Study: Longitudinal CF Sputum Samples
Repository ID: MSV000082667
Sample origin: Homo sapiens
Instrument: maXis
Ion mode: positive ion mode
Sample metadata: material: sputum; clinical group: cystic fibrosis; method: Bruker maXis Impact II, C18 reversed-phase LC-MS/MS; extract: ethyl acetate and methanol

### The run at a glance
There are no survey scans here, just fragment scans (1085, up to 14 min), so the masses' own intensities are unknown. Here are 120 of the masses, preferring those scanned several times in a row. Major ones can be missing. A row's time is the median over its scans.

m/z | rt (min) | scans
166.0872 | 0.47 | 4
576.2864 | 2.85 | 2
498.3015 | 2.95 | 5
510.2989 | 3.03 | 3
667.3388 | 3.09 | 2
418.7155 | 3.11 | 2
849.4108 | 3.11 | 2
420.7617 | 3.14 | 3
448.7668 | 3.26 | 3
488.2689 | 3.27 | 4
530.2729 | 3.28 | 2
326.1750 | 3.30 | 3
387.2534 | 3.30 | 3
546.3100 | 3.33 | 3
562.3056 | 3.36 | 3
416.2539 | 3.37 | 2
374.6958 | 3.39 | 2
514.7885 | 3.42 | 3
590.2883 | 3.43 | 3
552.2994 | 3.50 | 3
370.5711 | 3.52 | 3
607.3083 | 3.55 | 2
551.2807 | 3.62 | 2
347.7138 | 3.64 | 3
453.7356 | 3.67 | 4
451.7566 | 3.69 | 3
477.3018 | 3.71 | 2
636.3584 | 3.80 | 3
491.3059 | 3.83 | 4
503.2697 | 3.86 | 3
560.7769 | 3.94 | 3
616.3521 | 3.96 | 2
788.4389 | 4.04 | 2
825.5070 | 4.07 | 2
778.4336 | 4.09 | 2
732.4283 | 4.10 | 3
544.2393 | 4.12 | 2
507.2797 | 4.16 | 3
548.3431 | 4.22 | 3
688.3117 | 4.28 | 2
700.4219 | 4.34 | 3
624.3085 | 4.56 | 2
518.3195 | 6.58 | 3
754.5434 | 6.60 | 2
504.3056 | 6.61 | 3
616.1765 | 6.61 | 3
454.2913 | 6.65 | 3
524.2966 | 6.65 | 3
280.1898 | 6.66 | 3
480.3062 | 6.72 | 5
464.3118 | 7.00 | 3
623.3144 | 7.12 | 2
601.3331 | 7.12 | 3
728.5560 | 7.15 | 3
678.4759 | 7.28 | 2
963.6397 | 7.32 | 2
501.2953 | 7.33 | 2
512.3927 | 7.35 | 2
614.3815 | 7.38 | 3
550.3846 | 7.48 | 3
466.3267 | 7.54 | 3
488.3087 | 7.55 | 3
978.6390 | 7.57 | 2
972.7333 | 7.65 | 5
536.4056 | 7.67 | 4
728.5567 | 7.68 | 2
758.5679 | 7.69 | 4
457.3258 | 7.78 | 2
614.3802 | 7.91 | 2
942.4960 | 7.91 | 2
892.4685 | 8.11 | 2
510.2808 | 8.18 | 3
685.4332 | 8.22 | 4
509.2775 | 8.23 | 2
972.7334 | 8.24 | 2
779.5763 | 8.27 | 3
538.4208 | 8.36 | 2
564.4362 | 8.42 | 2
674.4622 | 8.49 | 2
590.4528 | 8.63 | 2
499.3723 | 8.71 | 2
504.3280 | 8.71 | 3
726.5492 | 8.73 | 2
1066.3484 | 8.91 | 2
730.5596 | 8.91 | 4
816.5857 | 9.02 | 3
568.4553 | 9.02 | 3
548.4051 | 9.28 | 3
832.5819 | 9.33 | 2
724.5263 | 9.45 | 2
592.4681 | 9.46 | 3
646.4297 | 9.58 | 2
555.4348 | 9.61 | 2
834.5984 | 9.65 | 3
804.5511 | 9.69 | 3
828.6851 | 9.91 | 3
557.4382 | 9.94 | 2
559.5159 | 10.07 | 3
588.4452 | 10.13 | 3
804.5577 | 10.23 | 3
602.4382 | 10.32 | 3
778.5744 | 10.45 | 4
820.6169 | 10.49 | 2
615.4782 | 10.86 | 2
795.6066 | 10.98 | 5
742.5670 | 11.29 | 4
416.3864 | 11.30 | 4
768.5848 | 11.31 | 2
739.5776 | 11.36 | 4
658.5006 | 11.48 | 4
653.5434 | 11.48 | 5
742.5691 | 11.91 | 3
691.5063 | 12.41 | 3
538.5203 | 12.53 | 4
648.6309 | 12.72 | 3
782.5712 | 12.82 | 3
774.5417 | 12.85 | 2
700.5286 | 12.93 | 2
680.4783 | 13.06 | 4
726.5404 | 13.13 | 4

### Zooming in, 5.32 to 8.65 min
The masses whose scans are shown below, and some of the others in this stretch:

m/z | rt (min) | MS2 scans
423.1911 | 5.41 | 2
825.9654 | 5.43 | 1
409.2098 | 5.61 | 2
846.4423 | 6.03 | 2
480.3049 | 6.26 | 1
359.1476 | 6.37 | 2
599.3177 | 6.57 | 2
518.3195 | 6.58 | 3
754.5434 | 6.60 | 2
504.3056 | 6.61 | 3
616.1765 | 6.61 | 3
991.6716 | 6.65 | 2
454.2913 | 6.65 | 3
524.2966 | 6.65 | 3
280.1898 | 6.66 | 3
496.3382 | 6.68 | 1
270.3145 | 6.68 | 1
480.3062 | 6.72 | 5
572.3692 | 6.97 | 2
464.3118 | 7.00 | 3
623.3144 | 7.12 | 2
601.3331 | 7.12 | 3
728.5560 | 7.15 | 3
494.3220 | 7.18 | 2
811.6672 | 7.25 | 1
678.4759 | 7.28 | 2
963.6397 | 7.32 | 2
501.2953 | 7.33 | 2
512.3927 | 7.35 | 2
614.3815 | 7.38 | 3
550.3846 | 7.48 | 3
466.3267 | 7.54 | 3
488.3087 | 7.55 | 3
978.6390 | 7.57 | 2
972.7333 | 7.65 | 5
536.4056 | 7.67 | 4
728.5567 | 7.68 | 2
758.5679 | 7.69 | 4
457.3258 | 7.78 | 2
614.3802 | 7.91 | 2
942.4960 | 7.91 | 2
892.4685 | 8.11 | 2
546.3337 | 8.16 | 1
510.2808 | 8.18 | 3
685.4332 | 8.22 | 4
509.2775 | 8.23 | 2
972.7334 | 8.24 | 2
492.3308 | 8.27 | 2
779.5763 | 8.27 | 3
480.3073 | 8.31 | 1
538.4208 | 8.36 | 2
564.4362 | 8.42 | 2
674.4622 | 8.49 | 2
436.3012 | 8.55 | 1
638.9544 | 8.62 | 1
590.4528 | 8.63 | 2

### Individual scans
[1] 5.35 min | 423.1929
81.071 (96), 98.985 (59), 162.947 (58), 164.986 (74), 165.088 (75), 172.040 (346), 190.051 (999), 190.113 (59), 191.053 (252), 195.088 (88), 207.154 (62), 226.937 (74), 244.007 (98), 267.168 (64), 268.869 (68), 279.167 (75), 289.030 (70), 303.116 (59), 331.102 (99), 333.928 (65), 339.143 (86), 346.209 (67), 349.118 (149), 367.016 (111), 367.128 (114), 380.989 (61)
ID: Likely formula C24H26N2O5 ([M+H]+, ion C24H27N2O5+). This scan alone may not settle the call.
Peak formulas, by exact mass: 81.071: C6H9+; 172.040: C10H6NO2+; 349.118: C20H17N2O4+ (C4H10O lost); 367.128: C20H19N2O5+ (C4H8 lost)

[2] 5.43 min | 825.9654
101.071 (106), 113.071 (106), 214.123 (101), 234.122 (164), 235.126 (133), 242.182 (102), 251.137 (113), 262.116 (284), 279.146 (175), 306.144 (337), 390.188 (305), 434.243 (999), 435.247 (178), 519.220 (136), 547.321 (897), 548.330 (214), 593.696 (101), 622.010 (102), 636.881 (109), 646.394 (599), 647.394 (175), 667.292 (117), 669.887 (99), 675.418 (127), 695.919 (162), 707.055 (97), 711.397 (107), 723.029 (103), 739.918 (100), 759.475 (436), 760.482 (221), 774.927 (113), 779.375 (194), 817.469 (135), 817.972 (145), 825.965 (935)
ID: Fragments with one fitting formula: 113.071 C5H9N2O+, 101.071 C4H9N2O+.

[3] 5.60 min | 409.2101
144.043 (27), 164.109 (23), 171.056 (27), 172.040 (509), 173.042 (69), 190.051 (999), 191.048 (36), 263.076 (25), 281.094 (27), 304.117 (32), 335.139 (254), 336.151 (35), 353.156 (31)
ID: Best ion formula, uncertain: C24H29N2O4+. This scan alone may not settle the call.
Peak formulas, by exact mass: 172.040: C10H6NO2+; 335.139: C20H19N2O3+ (C4H10O lost)

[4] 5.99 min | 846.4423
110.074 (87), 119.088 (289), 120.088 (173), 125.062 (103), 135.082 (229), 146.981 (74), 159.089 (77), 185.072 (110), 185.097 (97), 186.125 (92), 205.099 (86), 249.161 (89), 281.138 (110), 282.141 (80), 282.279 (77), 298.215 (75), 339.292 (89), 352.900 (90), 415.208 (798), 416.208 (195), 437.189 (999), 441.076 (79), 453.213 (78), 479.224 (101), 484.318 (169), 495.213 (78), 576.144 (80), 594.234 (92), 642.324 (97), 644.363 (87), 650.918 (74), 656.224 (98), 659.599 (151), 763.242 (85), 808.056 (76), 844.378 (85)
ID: Best ion formula, uncertain: C48H64NO12+. Another ion of the same compound would help confirm this.
Peak formulas, by exact mass: 205.099: C16H13+; 249.161: C19H21+; 281.138: C15H21O5+; 282.279: C18H36NO+; 298.215: C20H28NO+; 437.189: C33H25O+; 484.318: C33H42NO2+; 495.213: C32H31O5+; 576.144: C30H26NO11+; 594.234: C32H36NO10+; 642.324: C35H48NO10+; 644.363: C32H54NO12+

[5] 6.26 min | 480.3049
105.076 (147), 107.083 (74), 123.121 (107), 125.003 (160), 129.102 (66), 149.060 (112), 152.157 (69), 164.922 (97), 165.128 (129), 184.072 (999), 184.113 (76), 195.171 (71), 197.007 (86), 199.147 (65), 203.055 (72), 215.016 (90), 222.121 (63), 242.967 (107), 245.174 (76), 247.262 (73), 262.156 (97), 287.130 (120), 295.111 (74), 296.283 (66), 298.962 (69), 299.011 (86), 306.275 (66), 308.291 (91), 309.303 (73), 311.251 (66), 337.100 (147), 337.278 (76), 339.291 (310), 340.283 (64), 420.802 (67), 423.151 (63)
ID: Best ion formula, uncertain: C23H47NO7P+.
Peak formulas, by exact mass: 149.060: C9H9O2+; 165.128: C11H17O+; 184.072: C5H15NO4P+; 184.113: C13H14N+; 199.147: C15H19+; 245.174: C13H25O4+; 339.291: C21H39O3+; 340.283: C20H38NO3+

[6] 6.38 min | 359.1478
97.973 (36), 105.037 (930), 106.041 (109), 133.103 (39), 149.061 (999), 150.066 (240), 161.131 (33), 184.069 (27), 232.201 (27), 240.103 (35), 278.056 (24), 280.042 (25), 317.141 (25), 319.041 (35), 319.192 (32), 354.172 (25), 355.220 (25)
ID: Best ion formula, uncertain: C20H23O6+. Another ion of the same compound would help confirm this. Much of the strong signal is not assigned to this ion.

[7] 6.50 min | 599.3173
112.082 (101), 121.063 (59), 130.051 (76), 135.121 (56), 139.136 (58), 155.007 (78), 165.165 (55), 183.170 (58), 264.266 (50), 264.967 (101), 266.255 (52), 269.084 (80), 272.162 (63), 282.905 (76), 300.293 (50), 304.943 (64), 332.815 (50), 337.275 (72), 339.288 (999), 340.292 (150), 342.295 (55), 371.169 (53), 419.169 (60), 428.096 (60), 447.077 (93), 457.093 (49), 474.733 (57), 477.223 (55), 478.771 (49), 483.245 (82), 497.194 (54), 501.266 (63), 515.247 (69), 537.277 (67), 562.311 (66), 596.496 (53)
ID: Likely the lipid LPI 18:1 (C27H51O12P, [M+H]+).
Peak formulas, by exact mass: 269.084: C9H17O9+; 337.275: C21H37O3+; 339.288: C21H39O3+; 419.169: C15H32O11P+; 537.277: C25H46O10P+ (C2H6O2 lost)

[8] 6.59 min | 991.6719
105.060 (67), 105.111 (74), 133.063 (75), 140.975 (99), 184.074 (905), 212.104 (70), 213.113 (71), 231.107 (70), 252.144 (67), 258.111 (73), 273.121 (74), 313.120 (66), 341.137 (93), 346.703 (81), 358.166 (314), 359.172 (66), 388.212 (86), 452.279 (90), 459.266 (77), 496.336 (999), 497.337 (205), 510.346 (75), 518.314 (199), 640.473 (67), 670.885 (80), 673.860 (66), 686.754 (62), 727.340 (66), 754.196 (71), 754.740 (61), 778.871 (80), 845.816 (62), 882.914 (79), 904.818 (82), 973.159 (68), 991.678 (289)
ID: The ion is C48H101N2O14P2+. This scan alone may not settle the call.
Peak formulas, by exact mass: 133.063: C9H9O+; 212.104: C7H19NO4P+; 252.144: C10H22NO6+; 991.678: C48H101N2O14P2+ (precursor)

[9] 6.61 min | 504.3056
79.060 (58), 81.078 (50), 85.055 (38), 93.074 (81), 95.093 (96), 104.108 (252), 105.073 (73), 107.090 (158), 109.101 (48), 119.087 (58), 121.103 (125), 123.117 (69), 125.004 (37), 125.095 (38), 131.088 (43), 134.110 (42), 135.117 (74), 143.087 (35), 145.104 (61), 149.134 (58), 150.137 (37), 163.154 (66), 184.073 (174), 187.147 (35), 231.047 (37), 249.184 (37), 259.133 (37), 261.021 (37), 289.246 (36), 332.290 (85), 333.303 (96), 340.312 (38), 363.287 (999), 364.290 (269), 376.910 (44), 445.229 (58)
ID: The ion is C25H47NO7P+. Class: Glycerophospholipids. This scan alone may not settle the call.
Peak formulas, by exact mass: 109.101: C8H13+; 123.117: C9H15+; 135.117: C10H15+; 184.073: C5H15NO4P+; 363.287: C23H39O3+

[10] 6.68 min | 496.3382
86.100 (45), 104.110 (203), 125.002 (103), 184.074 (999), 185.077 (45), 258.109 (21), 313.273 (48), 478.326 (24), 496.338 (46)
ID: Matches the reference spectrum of LPC 16:0: C24H50NO7P, ion [M+H]+. The spectrum gives chain length, not branching or attachment site.
Peak formulas, by exact mass: 258.109: C8H21NO6P+; 313.273: C19H37O3+; 478.326: C24H49NO6P+ (H2O lost); 496.338: C24H51NO7P+ (precursor)

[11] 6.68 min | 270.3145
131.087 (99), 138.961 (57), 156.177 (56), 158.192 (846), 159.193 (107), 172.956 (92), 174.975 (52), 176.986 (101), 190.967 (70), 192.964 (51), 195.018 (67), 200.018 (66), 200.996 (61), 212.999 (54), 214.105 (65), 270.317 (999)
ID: Best ion formula, uncertain: C18H40N+. This scan alone may not settle the call. Much of the strong signal is not assigned to this ion.

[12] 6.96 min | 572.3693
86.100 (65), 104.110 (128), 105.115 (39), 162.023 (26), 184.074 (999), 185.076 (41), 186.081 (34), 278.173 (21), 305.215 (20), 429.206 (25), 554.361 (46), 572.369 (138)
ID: [M+H]+ of LPC 22:4, C30H54NO7P.
Peak formulas, by exact mass: 184.074: C5H15NO4P+; 554.361: C30H53NO6P+ (H2O lost); 572.369: C30H55NO7P+ (precursor)

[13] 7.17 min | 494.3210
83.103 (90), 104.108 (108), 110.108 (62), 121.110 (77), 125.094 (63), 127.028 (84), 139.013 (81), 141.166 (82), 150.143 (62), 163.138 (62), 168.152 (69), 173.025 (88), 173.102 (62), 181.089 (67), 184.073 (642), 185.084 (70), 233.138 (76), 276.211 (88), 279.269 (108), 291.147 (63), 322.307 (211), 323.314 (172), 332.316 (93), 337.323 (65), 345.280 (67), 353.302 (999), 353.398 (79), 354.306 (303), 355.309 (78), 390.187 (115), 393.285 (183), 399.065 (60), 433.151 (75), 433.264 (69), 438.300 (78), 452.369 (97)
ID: Best ion formula, uncertain: C24H49NO7P+. Class: Glycerophospholipids.
Peak formulas, by exact mass: 184.073: C5H15NO4P+; 279.269: C19H35O+; 322.307: C21H40NO+; 332.316: C19H42NO3+; 345.280: C23H37O2+; 353.302: C22H41O3+; 438.300: C21H45NO6P+ (C3H4O lost)

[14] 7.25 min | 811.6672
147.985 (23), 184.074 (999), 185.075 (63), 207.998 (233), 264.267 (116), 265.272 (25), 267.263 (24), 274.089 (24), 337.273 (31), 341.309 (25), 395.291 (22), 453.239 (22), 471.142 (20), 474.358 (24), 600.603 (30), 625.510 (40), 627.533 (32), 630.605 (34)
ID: Fragments are those of a sphingomyelin. Mass fits SM 42:3;O2, C47H91N2O6P, as [M+H]+.
Peak formulas, by exact mass: 264.267: C18H34N+

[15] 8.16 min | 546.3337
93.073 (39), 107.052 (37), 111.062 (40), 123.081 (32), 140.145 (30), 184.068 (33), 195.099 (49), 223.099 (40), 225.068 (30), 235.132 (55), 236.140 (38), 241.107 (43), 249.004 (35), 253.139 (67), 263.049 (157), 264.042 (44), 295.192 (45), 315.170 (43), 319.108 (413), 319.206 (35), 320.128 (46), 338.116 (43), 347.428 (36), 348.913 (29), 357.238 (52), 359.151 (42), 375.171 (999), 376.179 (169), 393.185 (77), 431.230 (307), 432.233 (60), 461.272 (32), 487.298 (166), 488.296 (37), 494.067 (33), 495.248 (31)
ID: Ranked ion formulas (unconfirmed): C30H48N3O4S+ 0.13.

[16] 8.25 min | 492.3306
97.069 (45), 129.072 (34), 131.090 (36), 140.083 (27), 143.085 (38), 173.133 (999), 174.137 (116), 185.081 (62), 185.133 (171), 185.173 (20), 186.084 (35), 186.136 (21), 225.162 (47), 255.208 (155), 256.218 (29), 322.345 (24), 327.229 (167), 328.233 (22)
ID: The ion is C28H46NO6+.
Peak formulas, by exact mass: 173.133: C13H17+; 185.081: C9H13O4+; 185.133: C14H17+; 225.162: C17H21+; 255.208: C19H27+; 327.229: C22H31O2+

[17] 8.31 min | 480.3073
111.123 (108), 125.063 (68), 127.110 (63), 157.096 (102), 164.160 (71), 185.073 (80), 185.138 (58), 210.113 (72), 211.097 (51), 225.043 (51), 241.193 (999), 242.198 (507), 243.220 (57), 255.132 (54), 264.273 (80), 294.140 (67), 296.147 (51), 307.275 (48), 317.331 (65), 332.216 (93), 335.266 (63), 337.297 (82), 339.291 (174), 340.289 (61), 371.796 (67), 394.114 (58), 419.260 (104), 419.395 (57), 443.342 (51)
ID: Best ion formula, uncertain: C23H47NO7P+. This spectrum alone may not be enough to confirm it.
Peak formulas, by exact mass: 127.110: C8H15O+; 210.113: C11H16NO3+; 211.097: C11H15O4+; 241.193: C18H25+

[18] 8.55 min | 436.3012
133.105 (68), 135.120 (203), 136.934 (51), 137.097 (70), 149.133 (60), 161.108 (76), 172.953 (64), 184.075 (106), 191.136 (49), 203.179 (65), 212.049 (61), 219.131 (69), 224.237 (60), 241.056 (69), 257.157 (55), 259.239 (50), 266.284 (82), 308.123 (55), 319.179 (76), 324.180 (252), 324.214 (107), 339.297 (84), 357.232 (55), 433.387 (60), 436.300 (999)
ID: Fragments with one fitting formula: 149.133 C11H17+, 137.097 C9H13O+.

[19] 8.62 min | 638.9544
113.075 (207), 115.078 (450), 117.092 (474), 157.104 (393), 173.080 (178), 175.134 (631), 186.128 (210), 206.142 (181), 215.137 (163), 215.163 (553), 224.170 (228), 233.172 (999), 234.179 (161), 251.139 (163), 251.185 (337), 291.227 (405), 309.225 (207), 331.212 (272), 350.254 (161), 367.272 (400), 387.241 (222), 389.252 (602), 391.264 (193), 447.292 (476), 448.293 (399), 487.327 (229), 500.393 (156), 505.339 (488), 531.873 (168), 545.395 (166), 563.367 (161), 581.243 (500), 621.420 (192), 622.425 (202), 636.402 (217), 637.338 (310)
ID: Fragments with one fitting formula: 117.092 C6H13O2+.

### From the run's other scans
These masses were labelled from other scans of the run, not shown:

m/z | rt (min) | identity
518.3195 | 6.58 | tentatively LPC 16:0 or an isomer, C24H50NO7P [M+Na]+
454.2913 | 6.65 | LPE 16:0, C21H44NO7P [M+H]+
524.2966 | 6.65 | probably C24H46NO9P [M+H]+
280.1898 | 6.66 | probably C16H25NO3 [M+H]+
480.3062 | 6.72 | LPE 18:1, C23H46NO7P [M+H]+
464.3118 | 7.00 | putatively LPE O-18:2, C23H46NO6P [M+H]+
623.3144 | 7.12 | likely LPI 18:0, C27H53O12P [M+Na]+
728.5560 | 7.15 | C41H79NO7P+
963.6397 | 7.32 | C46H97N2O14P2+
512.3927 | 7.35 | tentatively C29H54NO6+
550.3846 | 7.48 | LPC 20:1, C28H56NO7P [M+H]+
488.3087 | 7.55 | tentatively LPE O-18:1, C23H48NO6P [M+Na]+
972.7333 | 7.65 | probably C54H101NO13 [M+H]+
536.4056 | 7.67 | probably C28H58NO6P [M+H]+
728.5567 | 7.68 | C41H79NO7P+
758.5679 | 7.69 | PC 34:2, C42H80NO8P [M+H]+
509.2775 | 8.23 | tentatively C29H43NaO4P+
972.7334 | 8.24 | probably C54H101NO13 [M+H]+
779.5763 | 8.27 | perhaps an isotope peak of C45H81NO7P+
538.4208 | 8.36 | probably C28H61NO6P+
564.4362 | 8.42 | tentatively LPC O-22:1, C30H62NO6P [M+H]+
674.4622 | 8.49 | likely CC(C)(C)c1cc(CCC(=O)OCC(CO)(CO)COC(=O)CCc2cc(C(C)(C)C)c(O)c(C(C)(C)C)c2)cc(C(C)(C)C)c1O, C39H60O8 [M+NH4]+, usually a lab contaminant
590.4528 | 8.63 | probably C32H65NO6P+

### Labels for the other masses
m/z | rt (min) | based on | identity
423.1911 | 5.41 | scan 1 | probably C24H26N2O5 [M+H]+
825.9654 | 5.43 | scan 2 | unassigned
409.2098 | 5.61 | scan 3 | tentatively C24H29N2O4+
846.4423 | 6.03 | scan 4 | tentatively C48H64NO12+
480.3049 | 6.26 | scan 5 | tentatively C23H47NO7P+
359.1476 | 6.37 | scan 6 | tentatively C20H23O6+ (the spectrum may be mixed)
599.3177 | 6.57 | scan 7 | likely LPI 18:1, C27H51O12P [M+H]+
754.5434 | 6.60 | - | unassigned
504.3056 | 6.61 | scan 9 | probably C25H47NO7P+
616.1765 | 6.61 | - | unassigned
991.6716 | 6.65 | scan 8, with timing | probably [2M+H]+ of the molecule that gives 496.3382 (putatively LPC 16:0)
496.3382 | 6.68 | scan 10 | putatively LPC 16:0, C24H50NO7P [M+H]+
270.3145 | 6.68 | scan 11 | tentatively C18H40N+ (the spectrum may be mixed)
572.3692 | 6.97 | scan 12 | LPC 22:4, C30H54NO7P [M+H]+
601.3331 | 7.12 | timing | probably [M+H]+ of the molecule that gives 623.3144 (likely LPI 18:0)
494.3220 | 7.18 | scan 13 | tentatively C24H49NO7P+
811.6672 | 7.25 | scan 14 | SM 42:3;O2, C47H91N2O6P [M+H]+
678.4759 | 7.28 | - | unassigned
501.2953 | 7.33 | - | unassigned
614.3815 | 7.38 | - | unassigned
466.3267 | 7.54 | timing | probably [M+H]+ of the molecule that gives 488.3087 (tentatively LPE O-18:1)
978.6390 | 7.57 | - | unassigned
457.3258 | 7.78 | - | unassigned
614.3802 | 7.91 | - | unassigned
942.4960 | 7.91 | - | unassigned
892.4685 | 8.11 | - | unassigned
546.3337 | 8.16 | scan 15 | unassigned
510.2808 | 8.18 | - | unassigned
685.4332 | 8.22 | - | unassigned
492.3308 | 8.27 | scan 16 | C28H46NO6+
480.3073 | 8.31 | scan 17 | tentatively C23H47NO7P+
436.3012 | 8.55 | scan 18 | unassigned
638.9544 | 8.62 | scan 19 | unassigned

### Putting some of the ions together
- At 6.68 min, 2 masses probably come from one molecule, putatively LPC 16:0 (C24H50NO7P): 496.3382 [M+H]+ and 991.6716 [2M+H]+.
- At 7.12 min, 2 masses probably come from one molecule, likely LPI 18:0 (C27H53O12P): 623.3144 [M+Na]+ and 601.3331 [M+H]+.
- At 7.55 min, 2 masses probably come from one molecule, tentatively LPE O-18:1 (C23H48NO6P): 488.3087 [M+Na]+ and 466.3267 [M+H]+.